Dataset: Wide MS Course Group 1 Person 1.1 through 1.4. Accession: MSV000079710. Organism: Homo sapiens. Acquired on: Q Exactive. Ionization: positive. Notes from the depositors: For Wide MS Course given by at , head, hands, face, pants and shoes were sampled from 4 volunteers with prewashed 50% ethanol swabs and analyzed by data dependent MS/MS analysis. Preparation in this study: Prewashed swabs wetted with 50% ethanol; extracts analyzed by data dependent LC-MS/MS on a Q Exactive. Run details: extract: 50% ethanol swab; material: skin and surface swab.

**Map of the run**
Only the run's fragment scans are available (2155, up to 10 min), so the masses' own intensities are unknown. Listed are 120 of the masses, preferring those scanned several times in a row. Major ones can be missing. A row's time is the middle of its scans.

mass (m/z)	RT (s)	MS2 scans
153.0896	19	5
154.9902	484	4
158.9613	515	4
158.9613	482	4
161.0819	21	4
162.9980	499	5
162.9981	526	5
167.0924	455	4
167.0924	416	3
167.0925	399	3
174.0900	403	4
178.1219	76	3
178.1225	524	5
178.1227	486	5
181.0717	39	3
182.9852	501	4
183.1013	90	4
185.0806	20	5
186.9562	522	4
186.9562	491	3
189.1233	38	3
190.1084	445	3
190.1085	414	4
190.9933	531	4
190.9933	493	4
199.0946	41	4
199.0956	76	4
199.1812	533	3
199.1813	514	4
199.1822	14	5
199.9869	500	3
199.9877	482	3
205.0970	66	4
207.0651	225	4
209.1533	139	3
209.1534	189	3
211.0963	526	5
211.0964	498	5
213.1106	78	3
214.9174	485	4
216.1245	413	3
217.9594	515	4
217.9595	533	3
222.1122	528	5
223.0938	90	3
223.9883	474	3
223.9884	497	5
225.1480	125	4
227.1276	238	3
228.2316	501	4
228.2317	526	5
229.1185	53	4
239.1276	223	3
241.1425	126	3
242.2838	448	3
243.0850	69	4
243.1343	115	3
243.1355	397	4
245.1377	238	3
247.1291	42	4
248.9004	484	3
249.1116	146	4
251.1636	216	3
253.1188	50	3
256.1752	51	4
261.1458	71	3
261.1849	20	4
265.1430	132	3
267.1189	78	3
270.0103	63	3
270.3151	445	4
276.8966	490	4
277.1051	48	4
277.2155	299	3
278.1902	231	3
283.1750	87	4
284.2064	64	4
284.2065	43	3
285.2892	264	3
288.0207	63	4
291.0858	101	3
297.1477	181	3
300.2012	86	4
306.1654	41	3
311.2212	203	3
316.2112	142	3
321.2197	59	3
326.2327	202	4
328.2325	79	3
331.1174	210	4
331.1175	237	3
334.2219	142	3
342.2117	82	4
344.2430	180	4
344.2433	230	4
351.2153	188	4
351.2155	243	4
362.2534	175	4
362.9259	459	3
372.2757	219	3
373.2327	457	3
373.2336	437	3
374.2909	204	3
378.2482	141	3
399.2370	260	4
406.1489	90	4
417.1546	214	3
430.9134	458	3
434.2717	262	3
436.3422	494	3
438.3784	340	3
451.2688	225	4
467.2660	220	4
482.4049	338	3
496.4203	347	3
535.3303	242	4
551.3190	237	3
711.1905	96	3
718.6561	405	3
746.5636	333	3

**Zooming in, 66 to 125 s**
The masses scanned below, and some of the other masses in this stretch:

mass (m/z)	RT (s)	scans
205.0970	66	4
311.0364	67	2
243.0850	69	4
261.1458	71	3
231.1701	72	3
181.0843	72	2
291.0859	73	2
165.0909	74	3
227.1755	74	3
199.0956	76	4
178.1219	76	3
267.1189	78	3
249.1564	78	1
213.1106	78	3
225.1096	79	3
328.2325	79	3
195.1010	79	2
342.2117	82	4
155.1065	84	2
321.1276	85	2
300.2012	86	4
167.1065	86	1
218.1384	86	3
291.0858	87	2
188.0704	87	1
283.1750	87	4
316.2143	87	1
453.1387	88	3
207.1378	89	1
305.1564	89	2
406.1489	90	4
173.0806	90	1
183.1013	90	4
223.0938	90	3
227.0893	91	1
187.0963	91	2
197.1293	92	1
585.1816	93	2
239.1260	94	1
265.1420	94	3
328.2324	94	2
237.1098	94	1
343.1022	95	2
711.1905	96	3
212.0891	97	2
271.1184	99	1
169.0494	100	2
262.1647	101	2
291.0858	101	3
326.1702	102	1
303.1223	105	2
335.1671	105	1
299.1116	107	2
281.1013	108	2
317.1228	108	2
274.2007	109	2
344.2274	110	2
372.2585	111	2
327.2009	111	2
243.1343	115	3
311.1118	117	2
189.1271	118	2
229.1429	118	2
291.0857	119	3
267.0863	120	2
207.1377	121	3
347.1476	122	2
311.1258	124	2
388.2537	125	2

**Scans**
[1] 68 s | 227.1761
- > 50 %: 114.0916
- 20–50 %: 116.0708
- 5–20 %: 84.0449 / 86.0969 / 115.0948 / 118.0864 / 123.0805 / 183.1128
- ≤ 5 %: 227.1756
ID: The ion is C12H23N2O2+. Class: Carboxylic acids and derivatives.
Peaks: 227.1756 precursor; 183.1128 C9H15N2O2+ loss of C3H8; 118.0864 C5H12NO2+; 116.0708 C5H10NO2+; 114.0916 C6H12NO+; 86.0969 C5H12N+; 84.0449 C4H6NO+

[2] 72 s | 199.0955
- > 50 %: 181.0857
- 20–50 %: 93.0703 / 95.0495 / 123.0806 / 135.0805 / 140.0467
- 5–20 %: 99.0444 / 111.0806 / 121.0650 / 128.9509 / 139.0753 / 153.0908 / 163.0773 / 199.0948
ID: Likely formula C10H14O4 ([M+H]+, ion C10H15O4+).
Peaks: 199.0948 precursor; 181.0857 C10H13O3+ loss of H2O; 153.0908 C9H13O2+ loss of CH2O2; 140.0467 C7H8O3+•; 139.0753 C8H11O2+ loss of C2H4O2; 135.0805 C9H11O+ loss of CH2O2 + H2O; 121.0650 C8H9O+ loss of C2H6O3; 111.0806 C7H11O+ loss of C3H4O3; 99.0444 C5H7O2+; 95.0495 C6H7O+; 93.0703 C7H9+

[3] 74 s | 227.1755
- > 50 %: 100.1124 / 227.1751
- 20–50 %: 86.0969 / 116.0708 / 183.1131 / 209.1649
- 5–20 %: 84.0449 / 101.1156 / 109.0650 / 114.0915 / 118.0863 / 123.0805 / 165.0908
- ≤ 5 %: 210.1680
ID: The ion is C12H23N2O2+.
Peaks: 227.1751 precursor; 209.1649 C12H21N2O+ loss of H2O; 183.1131 C9H15N2O2+ loss of C3H8; 118.0863 C5H12NO2+; 116.0708 C5H10NO2+; 114.0915 C6H12NO+; 109.0650 C7H9O+; 100.1124 C6H14N+; 86.0969 C5H12N+; 84.0449 C4H6NO+

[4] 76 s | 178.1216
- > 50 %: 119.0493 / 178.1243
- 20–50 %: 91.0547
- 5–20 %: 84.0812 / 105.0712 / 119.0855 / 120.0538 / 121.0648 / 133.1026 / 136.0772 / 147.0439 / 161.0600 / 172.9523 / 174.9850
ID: Neutral losses: C3H9N to 119.0493. Fragments with one fitting formula: 121.0648 C8H9O+, 119.0855 C9H11+, 91.0547 C7H7+, 84.0812 C5H10N+. Commonly read as 91.0547 (benzyl or tropylium), though other structures fit.

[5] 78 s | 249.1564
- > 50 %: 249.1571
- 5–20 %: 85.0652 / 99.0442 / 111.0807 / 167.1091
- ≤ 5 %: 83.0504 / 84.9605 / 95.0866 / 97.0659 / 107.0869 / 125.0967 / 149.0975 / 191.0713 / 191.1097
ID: The ion is C12H22N2NaO2+. A better scan would help confirm this.

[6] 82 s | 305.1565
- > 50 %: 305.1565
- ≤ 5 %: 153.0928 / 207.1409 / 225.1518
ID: The ion is C12H26NaO7+. This ion alone may not settle the call.

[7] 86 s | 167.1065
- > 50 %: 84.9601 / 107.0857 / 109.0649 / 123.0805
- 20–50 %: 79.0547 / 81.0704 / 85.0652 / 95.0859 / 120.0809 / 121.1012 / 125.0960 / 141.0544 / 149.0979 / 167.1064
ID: Neutral losses: CH2O2 to 121.1012, C2H4O2 to 107.0857. Fragments with one fitting formula: 121.1012 C9H13+, 120.0809 C8H10N+, 109.0649 C7H9O+, 107.0857 C8H11+, 95.0859 C7H11+, 85.0652 C5H9O+, 81.0704 C6H9+, 79.0547 C6H7+. Commonly read as 120.0809 (phenylalanine immonium), though other structures fit.

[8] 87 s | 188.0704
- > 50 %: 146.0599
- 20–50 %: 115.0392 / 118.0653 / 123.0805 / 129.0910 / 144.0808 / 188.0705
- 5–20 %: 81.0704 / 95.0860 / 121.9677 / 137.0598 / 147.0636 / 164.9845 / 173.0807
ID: The ion is C11H10NO2+.

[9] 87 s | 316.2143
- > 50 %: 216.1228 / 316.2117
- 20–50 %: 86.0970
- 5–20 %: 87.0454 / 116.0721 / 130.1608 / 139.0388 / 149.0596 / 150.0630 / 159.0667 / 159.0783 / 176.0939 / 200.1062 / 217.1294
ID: Fragments with one fitting formula: 159.0667 C8H7N4+, 86.0970 C5H12N+. Commonly read as 86.0970 (leucine or isoleucine immonium), though other structures fit.

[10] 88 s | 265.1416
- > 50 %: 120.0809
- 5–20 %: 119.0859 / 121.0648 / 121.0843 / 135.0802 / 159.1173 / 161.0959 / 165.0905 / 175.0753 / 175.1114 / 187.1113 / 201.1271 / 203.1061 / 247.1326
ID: Neutral losses: H2O to 247.1326. Fragments with one fitting formula: 135.0802 C9H11O+, 121.0648 C8H9O+, 120.0809 C8H10N+. Commonly read as 120.0809 (phenylalanine immonium), though other structures fit.

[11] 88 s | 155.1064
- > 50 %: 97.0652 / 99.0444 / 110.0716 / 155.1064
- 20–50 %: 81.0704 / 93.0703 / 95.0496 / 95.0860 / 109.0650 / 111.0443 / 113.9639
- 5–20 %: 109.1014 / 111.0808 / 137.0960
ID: Likely formula C9H14O2 ([M+H]+, ion C9H15O2+).
Peaks: 155.1064 precursor; 137.0960 C9H13O+ loss of H2O; 111.0808 C7H11O+ loss of C2H4O; 111.0443 C6H7O2+ loss of C3H8; 109.1014 C8H13+ loss of CH2O2; 109.0650 C7H9O+ loss of C2H6O; 99.0444 C5H7O2+ loss of C4H8; 97.0652 C6H9O+ loss of C3H6O; 95.0860 C7H11+ loss of C2H4O2; 95.0496 C6H7O+ loss of C3H8O; 93.0703 C7H9+ loss of C2H6O2; 81.0704 C6H9+ loss of C3H6O2

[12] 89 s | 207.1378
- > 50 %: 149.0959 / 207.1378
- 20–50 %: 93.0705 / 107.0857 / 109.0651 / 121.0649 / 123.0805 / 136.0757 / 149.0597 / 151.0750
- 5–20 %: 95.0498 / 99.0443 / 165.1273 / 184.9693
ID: Neutral losses: C2H2O to 165.1273, C4H8 to 151.0750. Fragments with one fitting formula: 165.1273 C11H17O+, 149.0959 C10H13O+, 136.0757 C8H10NO+, 121.0649 C8H9O+, 109.0651 C7H9O+, 107.0857 C8H11+, 99.0443 C5H7O2+, 95.0498 C6H7O+, 93.0705 C7H9+. Commonly read as 136.0757 (tyrosine immonium), though other structures fit.

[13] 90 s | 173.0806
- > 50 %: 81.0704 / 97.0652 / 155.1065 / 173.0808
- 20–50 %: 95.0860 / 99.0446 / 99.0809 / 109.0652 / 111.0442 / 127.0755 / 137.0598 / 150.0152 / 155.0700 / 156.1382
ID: The ion is C8H13O4+.
Peaks: 173.0808 precursor; 155.0700 C8H11O3+ loss of H2O; 137.0598 C8H9O2+ loss of 2 H2O; 127.0755 C7H11O2+ loss of CH2O2; 111.0442 C6H7O2+ loss of C2H6O2; 109.0652 C7H9O+ loss of CH2O2 + H2O; 99.0809 C6H11O+ loss of C2H2O3; 99.0446 C5H7O2+ loss of C3H6O2; 97.0652 C6H9O+ loss of C2H4O3; 95.0860 C7H11+ loss of CH2O4; 81.0704 C6H9+ loss of C2H4O4

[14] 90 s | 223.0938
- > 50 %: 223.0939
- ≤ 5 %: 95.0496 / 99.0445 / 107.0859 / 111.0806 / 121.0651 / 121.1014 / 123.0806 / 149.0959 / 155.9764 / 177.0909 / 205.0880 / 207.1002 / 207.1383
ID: Tentative composition C10H16NaO4+.

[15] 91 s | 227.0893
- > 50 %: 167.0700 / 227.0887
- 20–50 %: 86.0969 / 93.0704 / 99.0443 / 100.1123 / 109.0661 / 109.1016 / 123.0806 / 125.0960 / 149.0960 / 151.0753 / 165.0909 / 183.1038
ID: Fragments with one fitting formula: 149.0960 C10H13O+, 99.0443 C5H7O2+.

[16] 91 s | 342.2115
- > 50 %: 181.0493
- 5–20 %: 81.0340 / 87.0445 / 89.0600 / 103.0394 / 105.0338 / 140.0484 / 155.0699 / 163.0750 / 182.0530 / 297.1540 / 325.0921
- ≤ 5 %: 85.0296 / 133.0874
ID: Tentative composition C14H32NO8+.
Peaks: 297.1540 C12H25O8+ loss of C2H7N; 181.0493 C9H9O4+; 163.0750 C10H11O2+; 155.0699 C8H11O3+; 105.0338 C7H5O+; 103.0394 C4H7O3+; 89.0600 C4H9O2+; 87.0445 C4H7O2+; 81.0340 C5H5O+

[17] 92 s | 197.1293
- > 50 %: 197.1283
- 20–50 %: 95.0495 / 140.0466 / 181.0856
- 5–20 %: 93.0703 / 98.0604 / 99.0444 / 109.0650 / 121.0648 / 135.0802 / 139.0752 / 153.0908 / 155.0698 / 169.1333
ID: Tentative composition C10H17N2O2+.
Peaks: 197.1283 precursor; 169.1333 C9H17N2O+ loss of CO; 153.0908 C9H13O2+ loss of CH4N2; 139.0752 C8H11O2+ loss of C2H6N2; 135.0802 C9H11O+ loss of CH6N2O; 121.0648 C8H9O+ loss of C2H8N2O; 109.0650 C7H9O+ loss of C3H8N2O; 99.0444 C5H7O2+ loss of C5H10N2; 98.0604 C5H8NO+ loss of C5H9NO; 95.0495 C6H7O+; 93.0703 C7H9+

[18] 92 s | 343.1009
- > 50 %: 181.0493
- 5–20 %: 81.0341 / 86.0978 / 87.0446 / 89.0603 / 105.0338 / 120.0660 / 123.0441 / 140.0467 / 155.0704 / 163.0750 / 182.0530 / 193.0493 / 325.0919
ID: Tentatively COc1cc(C(=O)OCC2OC(O)C(O)C(O)C2O)cc(OC)c1O or a related isomer (C15H20O10, [M+H-H2O]+).
Peaks: 325.0919 C15H17O8+ loss of H2O; 193.0493 C10H9O4+; 181.0493 C9H9O4+; 163.0750 C10H11O2+; 155.0704 C8H11O3+; 123.0441 C7H7O2+; 105.0338 C7H5O+; 89.0603 C4H9O2+; 87.0446 C4H7O2+; 81.0341 C5H5O+

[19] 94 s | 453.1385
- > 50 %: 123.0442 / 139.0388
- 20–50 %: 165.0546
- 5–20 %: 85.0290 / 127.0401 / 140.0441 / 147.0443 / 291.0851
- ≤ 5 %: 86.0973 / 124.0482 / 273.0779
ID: Tentatively Catechin 7-O-glucopyranoside, OCC1OC(Oc2cc(O)c3c(c2)OC(c2ccc(O)c(O)c2)C(O)C3)C(O)C(O)C1O or a related isomer (C21H24O11, [M+H]+).
Peaks: 165.0546 C9H9O3+; 147.0443 C9H7O2+; 139.0388 C7H7O3+; 123.0442 C7H7O2+; 85.0290 C4H5O2+

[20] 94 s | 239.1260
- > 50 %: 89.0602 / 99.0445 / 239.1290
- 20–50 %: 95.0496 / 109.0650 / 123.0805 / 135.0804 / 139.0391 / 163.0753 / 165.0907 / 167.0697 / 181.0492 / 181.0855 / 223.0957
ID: Fragments with one fitting formula: 139.0391 C7H7O3+, 135.0804 C9H11O+, 99.0445 C5H7O2+, 89.0602 C4H9O2+. Commonly read as 89.0602 (polyethylene glycol unit), though other structures fit.

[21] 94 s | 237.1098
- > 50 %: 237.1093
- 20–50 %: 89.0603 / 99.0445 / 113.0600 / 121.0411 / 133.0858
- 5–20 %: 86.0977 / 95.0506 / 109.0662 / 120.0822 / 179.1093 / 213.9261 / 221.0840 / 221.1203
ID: Fragments with one fitting formula: 133.0858 C6H13O3+, 113.0600 C6H9O2+, 99.0445 C5H7O2+, 89.0603 C4H9O2+. Commonly read as 133.0858 (polyethylene glycol unit), 89.0603 (polyethylene glycol unit), though other structures fit.

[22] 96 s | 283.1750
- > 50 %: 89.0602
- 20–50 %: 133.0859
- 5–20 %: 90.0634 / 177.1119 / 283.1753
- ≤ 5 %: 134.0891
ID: Neutral formula C12H26O7 ([M+H]+); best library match Hexaethylene glycol, SMILES OCCOCCOCCOCCOCCOCCO. Class: Organic oxygen compounds > Organooxygen compounds.
Peaks: 283.1753 precursor; 177.1119 C8H17O4+; 133.0859 C6H13O3+; 89.0602 C4H9O2+

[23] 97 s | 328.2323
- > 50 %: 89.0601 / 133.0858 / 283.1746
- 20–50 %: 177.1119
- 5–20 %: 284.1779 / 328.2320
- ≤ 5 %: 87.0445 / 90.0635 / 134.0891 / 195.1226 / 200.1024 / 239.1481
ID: Tentatively CCOCCOCCOCCOCCOCCOCCO (C14H30O7, [M+NH4]+). Class: Organooxygen compounds.
Peaks: 328.2320 precursor; 283.1746 C12H27O7+ loss of C2H7N; 239.1481 C10H23O6+ loss of C4H11NO; 195.1226 C8H19O5+; 177.1119 C8H17O4+; 133.0858 C6H13O3+; 89.0601 C4H9O2+
Candidates for C14H30O7 [M+NH4]+, with the chance of each: CCOCCOCCOCCOCCOCCOCCO, p=62%; not listed, p=38%

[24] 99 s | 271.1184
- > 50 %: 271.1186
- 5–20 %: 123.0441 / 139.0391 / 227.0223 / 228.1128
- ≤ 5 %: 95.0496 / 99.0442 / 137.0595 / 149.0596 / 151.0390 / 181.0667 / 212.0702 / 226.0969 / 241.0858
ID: Neutral losses: HNCO to 228.1128, CH3NO to 226.0969. Fragments with one fitting formula: 139.0391 C7H7O3+, 123.0441 C7H7O2+, 99.0442 C5H7O2+, 95.0496 C6H7O+.

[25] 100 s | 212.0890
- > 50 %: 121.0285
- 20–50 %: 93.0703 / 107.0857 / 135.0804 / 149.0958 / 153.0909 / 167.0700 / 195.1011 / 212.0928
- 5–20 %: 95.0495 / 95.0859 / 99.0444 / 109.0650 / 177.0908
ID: Tentative composition C8H15NNaO4+.
Peaks: 121.0285 C7H5O2+; 109.0650 C7H9O+; 107.0857 C8H11+; 99.0444 C5H7O2+; 95.0859 C7H11+; 95.0495 C6H7O+; 93.0703 C7H9+
Candidates for C8H15NO4 [M+Na]+, with the chance of each: N-Lactoyl-valine (N-Lac-Val), CC(O)C(=O)NC(C(=O)O)C(C)C, p=17%; not listed, p=83%

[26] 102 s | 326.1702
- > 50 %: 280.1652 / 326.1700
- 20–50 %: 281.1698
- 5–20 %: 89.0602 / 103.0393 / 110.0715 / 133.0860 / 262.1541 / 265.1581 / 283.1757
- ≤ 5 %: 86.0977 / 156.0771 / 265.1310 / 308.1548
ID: Likely formula C15H23N3O5 ([M+H]+, ion C15H24N3O5+).
Peaks: 326.1700 precursor; 280.1652 C14H22N3O3+ loss of CH2O2; 262.1541 C14H20N3O2+ loss of CH2O2 + H2O; 156.0771 C6H10N3O2+; 133.0860 C6H13O3+; 110.0715 C5H8N3+; 103.0393 C4H7O3+; 89.0602 C4H9O2+
Candidates for C15H23N3O5 [M+H]+, with the chance of each: O=C(O)CCCCCCCC(=O)NC(Cc1cnc[nH]1)C(=O)O (in silico), p=20%; not listed, p=80%

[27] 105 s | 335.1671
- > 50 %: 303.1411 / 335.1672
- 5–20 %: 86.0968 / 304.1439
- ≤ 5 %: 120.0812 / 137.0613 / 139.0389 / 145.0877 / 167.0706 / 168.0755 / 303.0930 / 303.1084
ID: Tentative composition C13H28NaO8+.
Peaks: 335.1672 precursor; 303.1411 C12H24NaO7+ loss of CH4O; 167.0706 C9H11O3+; 139.0389 C7H7O3+

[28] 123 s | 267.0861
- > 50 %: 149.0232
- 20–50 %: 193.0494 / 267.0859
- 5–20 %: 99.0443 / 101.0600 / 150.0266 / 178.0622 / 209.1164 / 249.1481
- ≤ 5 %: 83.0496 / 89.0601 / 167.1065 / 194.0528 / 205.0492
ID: Likely formula C13H14O6 ([M+H]+, ion C13H15O6+).
Peaks: 267.0859 precursor; 193.0494 C10H9O4+ loss of C3H6O2; 167.1065 C10H15O2+ loss of C3O4; 149.0232 C8H5O3+; 101.0600 C5H9O2+; 99.0443 C5H7O2+
Candidates for C13H14O6 [M+H]+, with the chance of each: O=C(OCCO)c1ccccc1C(=O)OCC1CO1, p=35%; not listed, p=65%

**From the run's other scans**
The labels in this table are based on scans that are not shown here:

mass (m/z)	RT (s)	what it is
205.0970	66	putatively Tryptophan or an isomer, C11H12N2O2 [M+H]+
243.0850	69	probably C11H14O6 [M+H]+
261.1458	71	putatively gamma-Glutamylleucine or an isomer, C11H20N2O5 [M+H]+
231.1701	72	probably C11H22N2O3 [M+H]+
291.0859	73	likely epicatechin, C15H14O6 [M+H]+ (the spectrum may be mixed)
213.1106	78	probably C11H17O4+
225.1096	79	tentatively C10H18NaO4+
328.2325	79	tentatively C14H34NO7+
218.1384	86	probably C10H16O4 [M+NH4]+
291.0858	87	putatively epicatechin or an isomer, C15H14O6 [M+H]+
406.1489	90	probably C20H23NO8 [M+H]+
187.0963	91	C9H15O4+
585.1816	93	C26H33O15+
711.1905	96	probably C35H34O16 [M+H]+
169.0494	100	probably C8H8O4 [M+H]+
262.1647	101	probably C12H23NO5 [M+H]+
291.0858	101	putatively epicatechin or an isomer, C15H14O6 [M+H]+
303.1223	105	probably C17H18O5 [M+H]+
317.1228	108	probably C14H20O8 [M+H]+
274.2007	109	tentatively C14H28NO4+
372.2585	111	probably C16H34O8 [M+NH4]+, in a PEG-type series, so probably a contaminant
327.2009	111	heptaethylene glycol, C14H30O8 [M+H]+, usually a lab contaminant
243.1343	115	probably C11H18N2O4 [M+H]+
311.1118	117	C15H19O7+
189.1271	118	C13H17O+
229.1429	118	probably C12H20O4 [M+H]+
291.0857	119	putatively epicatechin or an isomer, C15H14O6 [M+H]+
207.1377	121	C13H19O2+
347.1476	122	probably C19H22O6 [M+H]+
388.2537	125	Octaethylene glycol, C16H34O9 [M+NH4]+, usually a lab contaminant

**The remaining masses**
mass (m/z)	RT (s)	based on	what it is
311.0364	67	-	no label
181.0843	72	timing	probably [M+H-H2O]+ of the molecule that gives 199.0956 (C10H14O4)
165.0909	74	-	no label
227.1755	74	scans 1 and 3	C12H23N2O2+
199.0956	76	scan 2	probably C10H14O4 [M+H]+
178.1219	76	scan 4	no label
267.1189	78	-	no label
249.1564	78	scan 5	probably C12H22N2NaO2+
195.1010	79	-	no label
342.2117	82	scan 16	tentatively C14H32NO8+
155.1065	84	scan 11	probably C9H14O2 [M+H]+
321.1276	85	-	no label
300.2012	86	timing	probably [M+NH4]+ of the molecule that gives 283.1750 (putatively Hexaethylene glycol), usually a lab contaminant
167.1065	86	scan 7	no label
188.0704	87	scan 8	probably C11H10NO2+
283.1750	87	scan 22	putatively Hexaethylene glycol, C12H26O7 [M+H]+, usually a lab contaminant
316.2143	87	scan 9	no label
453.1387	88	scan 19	tentatively Catechin 7-O-glucopyranoside or an isomer, C21H24O11 [M+H]+
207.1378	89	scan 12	no label
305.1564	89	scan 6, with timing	probably [M+Na]+ of the molecule that gives 283.1750 (putatively Hexaethylene glycol), usually a lab contaminant
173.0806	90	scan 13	C8H13O4+
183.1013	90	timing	probably [M+H-H2O]+ of the molecule that gives 218.1384 (C10H16O4)
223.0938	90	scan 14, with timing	probably [M+Na]+ of the molecule that gives 218.1384 (C10H16O4)
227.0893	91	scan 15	no label
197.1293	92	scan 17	tentatively C10H17N2O2+
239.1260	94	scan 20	no label
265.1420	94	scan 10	no label
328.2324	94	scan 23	tentatively CCOCCOCCOCCOCCOCCOCCO, C14H30O7 [M+NH4]+, usually a lab contaminant
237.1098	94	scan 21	no label
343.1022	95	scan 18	tentatively COc1cc(C(=O)OCC2OC(O)C(O)C(O)C2O)cc(OC)c1O or an isomer, C15H20O10 [M+H-H2O]+
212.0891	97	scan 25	tentatively C8H15NNaO4+
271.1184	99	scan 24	no label
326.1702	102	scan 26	probably C15H23N3O5 [M+H]+
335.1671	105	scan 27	tentatively C13H28NaO8+
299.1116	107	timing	probably [M+H-H2O]+ of the molecule that gives 317.1228 (C14H20O8)
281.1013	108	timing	probably [M+H-2H2O]+ of the molecule that gives 317.1228 (C14H20O8)
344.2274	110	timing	probably [M+NH4]+ of the molecule that gives 327.2009 (heptaethylene glycol), usually a lab contaminant
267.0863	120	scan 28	probably C13H14O6 [M+H]+
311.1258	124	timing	probably [M+H-2H2O]+ of the molecule that gives 347.1476 (C19H22O6)

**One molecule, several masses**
- At 76 s, 2 masses probably come from one molecule, C10H14O4: 199.0956 [M+H]+ and 181.0843 [M+H-H2O]+.
- At 86 s, 3 masses probably come from one molecule, C10H16O4: 218.1384 [M+NH4]+, 223.0938 [M+Na]+ and 183.1013 [M+H-H2O]+.
- At 87 s, 3 masses probably come from one molecule, putatively Hexaethylene glycol (C12H26O7), usually a lab contaminant: 283.1750 [M+H]+, 305.1564 [M+Na]+ and 300.2012 [M+NH4]+.
- At 108 s, 3 masses probably come from one molecule, C14H20O8: 317.1228 [M+H]+, 299.1116 [M+H-H2O]+ and 281.1013 [M+H-2H2O]+.
- At 111 s, 2 masses probably come from one molecule, heptaethylene glycol (C14H30O8), usually a lab contaminant: 327.2009 [M+H]+ and 344.2274 [M+NH4]+.
- At 122 s, 2 masses probably come from one molecule, C19H22O6: 347.1476 [M+H]+ and 311.1258 [M+H-2H2O]+.